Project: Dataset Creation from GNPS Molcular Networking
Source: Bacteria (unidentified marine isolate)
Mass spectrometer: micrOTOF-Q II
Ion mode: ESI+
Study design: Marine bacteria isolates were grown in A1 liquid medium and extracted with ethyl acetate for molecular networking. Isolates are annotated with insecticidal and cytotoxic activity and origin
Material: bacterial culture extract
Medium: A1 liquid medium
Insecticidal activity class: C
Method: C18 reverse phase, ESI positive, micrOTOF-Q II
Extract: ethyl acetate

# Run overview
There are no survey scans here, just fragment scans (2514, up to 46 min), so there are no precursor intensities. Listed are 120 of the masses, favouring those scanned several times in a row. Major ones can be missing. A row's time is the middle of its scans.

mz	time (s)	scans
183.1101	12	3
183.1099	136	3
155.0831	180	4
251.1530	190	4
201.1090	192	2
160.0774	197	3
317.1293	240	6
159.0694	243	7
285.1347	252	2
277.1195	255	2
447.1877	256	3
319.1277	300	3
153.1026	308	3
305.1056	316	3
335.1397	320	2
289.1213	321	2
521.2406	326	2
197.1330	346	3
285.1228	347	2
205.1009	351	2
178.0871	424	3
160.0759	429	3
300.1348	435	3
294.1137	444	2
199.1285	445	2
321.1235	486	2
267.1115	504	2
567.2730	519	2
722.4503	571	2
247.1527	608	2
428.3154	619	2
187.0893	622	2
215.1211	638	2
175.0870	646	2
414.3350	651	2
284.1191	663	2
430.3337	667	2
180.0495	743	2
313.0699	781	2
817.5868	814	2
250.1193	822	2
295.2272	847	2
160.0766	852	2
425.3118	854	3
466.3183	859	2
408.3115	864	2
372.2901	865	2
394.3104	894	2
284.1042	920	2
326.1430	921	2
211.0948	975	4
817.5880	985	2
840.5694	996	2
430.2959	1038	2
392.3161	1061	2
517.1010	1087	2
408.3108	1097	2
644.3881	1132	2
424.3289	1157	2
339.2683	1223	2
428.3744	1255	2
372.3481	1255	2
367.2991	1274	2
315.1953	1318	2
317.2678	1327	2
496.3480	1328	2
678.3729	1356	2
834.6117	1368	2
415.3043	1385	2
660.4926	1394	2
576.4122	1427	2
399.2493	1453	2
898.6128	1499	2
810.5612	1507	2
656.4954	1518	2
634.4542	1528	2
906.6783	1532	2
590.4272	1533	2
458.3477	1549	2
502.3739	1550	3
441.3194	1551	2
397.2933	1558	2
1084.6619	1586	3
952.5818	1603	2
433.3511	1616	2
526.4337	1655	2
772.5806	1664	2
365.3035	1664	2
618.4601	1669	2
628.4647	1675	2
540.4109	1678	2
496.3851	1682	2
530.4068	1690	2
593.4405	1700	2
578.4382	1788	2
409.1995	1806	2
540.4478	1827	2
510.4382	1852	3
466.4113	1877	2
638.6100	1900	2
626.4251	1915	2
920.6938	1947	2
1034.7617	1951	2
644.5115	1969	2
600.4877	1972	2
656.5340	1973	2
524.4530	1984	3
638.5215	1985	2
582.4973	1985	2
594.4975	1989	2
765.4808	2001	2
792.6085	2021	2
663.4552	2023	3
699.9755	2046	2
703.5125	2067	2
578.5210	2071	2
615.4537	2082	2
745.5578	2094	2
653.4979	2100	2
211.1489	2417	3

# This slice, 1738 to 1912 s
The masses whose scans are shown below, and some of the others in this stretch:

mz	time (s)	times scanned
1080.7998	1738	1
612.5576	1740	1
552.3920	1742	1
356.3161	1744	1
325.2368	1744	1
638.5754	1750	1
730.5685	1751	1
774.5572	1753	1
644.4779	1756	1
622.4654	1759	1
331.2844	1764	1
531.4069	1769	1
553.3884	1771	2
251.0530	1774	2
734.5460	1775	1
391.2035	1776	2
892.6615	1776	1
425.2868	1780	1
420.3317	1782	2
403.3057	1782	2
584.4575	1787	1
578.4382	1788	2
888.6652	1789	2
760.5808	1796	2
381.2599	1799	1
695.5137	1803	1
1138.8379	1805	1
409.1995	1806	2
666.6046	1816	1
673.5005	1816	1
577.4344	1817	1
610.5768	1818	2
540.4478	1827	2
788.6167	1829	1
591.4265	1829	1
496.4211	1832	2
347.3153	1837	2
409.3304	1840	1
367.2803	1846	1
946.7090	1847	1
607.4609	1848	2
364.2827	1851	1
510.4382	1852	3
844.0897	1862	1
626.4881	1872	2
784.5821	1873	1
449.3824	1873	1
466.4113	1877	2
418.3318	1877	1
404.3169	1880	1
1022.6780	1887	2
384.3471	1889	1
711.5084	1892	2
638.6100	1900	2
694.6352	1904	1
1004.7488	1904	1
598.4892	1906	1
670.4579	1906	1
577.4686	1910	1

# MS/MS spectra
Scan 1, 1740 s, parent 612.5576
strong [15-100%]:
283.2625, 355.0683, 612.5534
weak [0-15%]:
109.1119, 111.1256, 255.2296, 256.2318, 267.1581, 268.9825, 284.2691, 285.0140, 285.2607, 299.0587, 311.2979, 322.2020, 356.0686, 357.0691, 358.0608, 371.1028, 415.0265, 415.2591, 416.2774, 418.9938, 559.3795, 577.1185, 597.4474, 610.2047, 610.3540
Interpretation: Tentative composition C37H74NO5+.
Peak formulas, by exact mass:
- m/z 612.5534 C37H74NO5+ (precursor)
- m/z 283.2625 C18H35O2+
- m/z 255.2296 C16H31O2+

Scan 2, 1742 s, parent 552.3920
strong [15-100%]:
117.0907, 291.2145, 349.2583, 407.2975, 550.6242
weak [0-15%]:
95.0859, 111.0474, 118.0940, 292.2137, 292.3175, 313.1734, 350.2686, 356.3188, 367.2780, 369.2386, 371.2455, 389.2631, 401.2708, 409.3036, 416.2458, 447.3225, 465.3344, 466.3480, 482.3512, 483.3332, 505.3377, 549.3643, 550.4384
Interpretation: Tentative composition C31H54NO7+.
Peak formulas, by exact mass:
- m/z 466.3480 C27H48NO5+ loss of C4H6O2
- m/z 407.2975 C21H43O7+
- m/z 350.2686 C21H36NO3+
- m/z 349.2583 C18H37O6+
- m/z 291.2145 C15H31O5+
- m/z 117.0907 C6H13O2+
- m/z 95.0859 C7H11+

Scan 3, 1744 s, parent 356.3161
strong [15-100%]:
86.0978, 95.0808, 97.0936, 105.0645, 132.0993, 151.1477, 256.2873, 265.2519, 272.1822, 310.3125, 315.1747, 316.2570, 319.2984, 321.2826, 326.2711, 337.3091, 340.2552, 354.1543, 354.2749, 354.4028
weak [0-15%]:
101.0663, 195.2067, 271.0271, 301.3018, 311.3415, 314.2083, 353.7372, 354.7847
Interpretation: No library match. No confident formula. Mass differences fit C3H9NO2 to 265.2519. Small ions: 151.1477 C11H19+, 105.0645 C3H9N2O2+.

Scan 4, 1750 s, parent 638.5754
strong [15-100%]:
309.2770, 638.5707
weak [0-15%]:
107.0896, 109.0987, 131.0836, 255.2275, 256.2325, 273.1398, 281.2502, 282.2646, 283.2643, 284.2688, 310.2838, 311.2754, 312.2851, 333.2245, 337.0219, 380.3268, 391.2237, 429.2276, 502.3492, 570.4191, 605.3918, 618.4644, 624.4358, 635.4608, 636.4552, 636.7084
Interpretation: Tentative composition C39H76NO5+.

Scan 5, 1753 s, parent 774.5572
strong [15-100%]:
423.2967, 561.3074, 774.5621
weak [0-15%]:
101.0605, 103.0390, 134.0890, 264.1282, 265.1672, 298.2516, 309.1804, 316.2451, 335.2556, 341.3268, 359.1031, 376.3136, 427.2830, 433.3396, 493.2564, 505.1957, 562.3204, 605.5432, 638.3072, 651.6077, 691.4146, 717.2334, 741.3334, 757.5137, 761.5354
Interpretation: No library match. No confident formula. Small ions: 103.0390 C4H7O3+, 101.0605 C5H9O2+.

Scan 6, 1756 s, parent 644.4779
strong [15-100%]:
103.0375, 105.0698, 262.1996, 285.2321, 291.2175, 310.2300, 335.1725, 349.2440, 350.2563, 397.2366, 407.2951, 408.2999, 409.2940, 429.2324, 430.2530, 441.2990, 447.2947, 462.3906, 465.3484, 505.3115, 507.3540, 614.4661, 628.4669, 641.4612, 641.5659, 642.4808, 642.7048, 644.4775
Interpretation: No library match. No confident formula. Small ions: 105.0698 C8H9+, 103.0375 C4H7O3+.

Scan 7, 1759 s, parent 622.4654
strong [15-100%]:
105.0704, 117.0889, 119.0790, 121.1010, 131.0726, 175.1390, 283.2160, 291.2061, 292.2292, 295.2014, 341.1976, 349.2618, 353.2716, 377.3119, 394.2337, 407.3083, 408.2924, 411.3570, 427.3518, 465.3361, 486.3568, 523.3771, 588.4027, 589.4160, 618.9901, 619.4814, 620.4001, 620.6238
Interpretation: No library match. No confident formula. Small ions: 121.1010 C9H13+, 105.0704 C8H9+.

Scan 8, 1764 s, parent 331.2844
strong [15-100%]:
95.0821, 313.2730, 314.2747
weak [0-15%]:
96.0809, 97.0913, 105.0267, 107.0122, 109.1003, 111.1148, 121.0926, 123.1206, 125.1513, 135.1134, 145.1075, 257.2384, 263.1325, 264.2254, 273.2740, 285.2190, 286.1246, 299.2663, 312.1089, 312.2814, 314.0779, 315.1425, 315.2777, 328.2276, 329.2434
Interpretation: Tentatively the lipid MG 16:0 (C19H38O4, [M+H]+).
Peak formulas, by exact mass:
- m/z 313.2730 C19H37O3+ loss of H2O
- m/z 109.1003 C8H13+

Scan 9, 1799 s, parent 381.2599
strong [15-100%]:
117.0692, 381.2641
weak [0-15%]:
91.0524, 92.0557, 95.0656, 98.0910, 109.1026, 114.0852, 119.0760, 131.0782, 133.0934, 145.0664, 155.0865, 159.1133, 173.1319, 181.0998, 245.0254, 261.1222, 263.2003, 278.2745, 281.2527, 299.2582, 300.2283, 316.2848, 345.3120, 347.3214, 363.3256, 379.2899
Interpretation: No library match. No confident formula. Small ions: 173.1319 C13H17+, 117.0692 C9H9+.

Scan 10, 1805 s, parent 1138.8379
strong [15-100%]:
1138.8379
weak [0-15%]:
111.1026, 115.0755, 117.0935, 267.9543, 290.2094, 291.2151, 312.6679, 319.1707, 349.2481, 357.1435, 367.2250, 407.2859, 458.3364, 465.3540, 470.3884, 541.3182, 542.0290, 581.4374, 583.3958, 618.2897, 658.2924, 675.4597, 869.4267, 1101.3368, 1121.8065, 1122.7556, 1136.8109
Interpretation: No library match. No confident formula. Mass differences fit NH3 to 1121.8065. Small ions: 115.0755 C6H11O2+.

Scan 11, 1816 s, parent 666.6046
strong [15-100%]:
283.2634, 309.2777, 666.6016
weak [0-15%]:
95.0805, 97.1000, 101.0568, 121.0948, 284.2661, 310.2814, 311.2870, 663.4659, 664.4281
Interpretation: C41H80NO5+; most likely C41H80NO5 as [M]+. No structure assigned.
Candidates for C41H80NO5 [M]+, with the chance of each:
- CCCCCCCCC=CCCCCCCCC(=O)OCC[N+](C)(CCO)CCOC(=O)CCCCCCCCCCCCCCC (in silico) 0.20
- not listed 0.80
Peak formulas, by exact mass:
- m/z 666.6016 C41H80NO5+ (precursor)
- m/z 309.2777 C20H37O2+
- m/z 283.2634 C18H35O2+

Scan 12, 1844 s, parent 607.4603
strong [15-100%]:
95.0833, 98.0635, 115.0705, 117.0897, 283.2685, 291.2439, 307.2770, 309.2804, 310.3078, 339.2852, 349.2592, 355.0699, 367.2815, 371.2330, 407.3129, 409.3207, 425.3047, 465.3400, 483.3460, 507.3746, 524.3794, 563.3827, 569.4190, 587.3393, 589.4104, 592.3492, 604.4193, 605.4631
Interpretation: Reads as siloxane background ion. This scan alone may not settle the call.

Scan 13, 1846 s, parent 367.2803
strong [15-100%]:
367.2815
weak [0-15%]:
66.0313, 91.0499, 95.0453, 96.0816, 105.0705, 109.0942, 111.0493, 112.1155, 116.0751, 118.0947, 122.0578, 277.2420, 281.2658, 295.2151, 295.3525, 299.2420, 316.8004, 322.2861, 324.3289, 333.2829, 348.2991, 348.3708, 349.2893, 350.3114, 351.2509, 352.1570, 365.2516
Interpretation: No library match. No confident formula. Small ions: 105.0705 C8H9+, 96.0816 C6H10N+.

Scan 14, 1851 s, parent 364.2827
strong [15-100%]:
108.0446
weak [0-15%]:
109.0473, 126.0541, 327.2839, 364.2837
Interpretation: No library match. Tentative formulas, best first: C17H38N3O5+, score 0.29.

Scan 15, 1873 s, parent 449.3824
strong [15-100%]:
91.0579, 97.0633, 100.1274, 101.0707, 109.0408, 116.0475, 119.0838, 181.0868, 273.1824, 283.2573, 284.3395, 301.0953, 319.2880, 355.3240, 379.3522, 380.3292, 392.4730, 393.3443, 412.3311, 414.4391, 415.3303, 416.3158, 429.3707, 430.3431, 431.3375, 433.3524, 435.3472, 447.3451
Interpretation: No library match. No confident formula. Mass differences fit HF to 429.3707. Small ions: 101.0707 C4H9N2O+.

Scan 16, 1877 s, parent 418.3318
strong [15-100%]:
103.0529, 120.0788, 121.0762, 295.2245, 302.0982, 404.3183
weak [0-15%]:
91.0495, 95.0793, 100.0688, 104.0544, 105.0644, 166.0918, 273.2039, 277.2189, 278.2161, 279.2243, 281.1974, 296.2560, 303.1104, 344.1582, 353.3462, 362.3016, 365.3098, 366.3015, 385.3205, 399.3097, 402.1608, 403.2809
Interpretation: Tentative composition C26H44NO3+.
Peak formulas, by exact mass:
- m/z 366.3015 C22H40NO3+ loss of C4H4
- m/z 362.3016 C23H40NO2+ loss of C3H4O
- m/z 296.2560 C18H34NO2+
- m/z 295.2245 C18H31O3+
- m/z 103.0529 C8H7+

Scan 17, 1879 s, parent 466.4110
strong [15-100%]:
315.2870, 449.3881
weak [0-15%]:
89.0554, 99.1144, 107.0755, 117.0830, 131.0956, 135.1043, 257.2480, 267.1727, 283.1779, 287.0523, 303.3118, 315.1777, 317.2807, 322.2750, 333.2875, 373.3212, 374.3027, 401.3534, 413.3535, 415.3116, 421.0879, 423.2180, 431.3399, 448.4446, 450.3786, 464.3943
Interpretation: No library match. No confident formula.

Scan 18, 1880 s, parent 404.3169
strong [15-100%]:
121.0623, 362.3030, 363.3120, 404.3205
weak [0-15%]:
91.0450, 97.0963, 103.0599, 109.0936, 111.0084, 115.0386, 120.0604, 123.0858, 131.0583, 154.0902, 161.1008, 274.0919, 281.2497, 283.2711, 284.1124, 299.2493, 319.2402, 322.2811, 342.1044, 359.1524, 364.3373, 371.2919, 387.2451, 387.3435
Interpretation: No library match. No confident formula. Mass differences fit C2H2O to 362.3030. Small ions: 115.0386 C5H7O3+, 111.0084 C5H3O3+.

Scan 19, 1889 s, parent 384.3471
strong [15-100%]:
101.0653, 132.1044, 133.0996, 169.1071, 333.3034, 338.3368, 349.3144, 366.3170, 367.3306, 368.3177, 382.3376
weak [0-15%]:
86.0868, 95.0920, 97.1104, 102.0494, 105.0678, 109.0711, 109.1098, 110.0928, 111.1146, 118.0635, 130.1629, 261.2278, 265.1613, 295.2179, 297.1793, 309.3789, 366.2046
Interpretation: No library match. No confident formula. Mass differences fit CH2O2 to 338.3368.

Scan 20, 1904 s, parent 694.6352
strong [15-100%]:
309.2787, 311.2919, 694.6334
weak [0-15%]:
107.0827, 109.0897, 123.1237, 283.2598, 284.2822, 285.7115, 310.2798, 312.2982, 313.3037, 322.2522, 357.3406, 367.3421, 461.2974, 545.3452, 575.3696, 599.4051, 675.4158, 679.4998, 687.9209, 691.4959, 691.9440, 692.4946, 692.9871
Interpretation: Tentative composition C43H84NO5+.
Candidates for C43H84NO5 [M]+, with the chance of each:
- CCCCCCCCC=CCCCCCCCC(=O)OCC[N+](C)(CCO)CCOC(=O)CCCCCCCCCCCCCCCCC 0.48
- not listed 0.52
Peak formulas, by exact mass:
- m/z 694.6334 C43H84NO5+ (precursor)
- m/z 311.2919 C20H39O2+
- m/z 309.2787 C20H37O2+

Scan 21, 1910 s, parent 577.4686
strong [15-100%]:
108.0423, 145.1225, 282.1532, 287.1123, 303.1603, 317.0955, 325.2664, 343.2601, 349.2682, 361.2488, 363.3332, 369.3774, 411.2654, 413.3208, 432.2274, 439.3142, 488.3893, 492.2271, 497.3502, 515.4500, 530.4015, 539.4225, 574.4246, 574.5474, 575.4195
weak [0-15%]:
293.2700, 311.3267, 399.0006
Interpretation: Tentative composition C32H65O8+. This ion alone may not settle the call.

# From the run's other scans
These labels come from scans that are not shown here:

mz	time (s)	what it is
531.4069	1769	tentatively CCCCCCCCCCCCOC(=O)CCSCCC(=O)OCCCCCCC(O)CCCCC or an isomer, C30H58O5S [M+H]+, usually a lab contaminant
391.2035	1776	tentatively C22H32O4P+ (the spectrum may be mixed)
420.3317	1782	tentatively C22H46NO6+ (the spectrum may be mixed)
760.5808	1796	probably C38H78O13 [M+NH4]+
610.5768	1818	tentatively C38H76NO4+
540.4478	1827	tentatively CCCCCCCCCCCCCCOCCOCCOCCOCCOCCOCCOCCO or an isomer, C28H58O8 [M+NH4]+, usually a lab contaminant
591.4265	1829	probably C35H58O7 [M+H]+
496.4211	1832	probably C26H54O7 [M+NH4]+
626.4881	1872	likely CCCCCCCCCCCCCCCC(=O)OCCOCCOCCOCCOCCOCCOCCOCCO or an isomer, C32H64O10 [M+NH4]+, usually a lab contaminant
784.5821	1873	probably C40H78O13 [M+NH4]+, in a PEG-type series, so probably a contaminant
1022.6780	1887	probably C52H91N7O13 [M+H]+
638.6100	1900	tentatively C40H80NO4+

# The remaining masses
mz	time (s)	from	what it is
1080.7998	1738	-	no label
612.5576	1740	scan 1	tentatively C37H74NO5+
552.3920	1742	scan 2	tentatively C31H54NO7+
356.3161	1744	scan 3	no label
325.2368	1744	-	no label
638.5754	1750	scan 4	tentatively C39H76NO5+
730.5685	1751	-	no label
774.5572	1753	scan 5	no label
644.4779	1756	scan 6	no label
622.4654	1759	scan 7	no label
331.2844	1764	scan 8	tentatively MG 16:0, C19H38O4 [M+H]+
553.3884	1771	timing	probably [M+Na]+ of the molecule that gives 531.4069 (tentatively CCCCCCCCCCCCOC(=O)CCSCCC(=O)OCCCCCCC(O)CCCCC or an isomer), usually a lab contaminant
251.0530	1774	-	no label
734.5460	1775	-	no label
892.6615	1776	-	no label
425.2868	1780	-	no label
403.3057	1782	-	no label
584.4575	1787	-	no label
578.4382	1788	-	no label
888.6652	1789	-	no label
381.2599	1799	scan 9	no label
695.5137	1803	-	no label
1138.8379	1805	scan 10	no label
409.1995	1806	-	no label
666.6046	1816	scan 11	probably C41H80NO5 [M]+
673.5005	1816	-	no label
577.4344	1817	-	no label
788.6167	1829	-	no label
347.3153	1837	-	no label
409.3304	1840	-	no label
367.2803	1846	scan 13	no label
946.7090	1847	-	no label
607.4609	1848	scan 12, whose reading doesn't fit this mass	no label
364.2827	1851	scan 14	no label
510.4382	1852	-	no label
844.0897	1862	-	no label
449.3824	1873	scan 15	no label
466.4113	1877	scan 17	no label
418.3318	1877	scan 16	tentatively C26H44NO3+
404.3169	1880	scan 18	no label
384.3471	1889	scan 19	no label
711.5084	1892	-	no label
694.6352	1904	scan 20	tentatively C43H84NO5+
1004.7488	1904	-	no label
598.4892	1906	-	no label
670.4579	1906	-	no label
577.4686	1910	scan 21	tentatively C32H65O8+

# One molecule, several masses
- At 1769 s, 2 masses probably come from one molecule, tentatively CCCCCCCCCCCCOC(=O)CCSCCC(=O)OCCCCCCC(O)CCCCC or an isomer (C30H58O5S), usually a lab contaminant: 531.4069 [M+H]+ and 553.3884 [M+Na]+.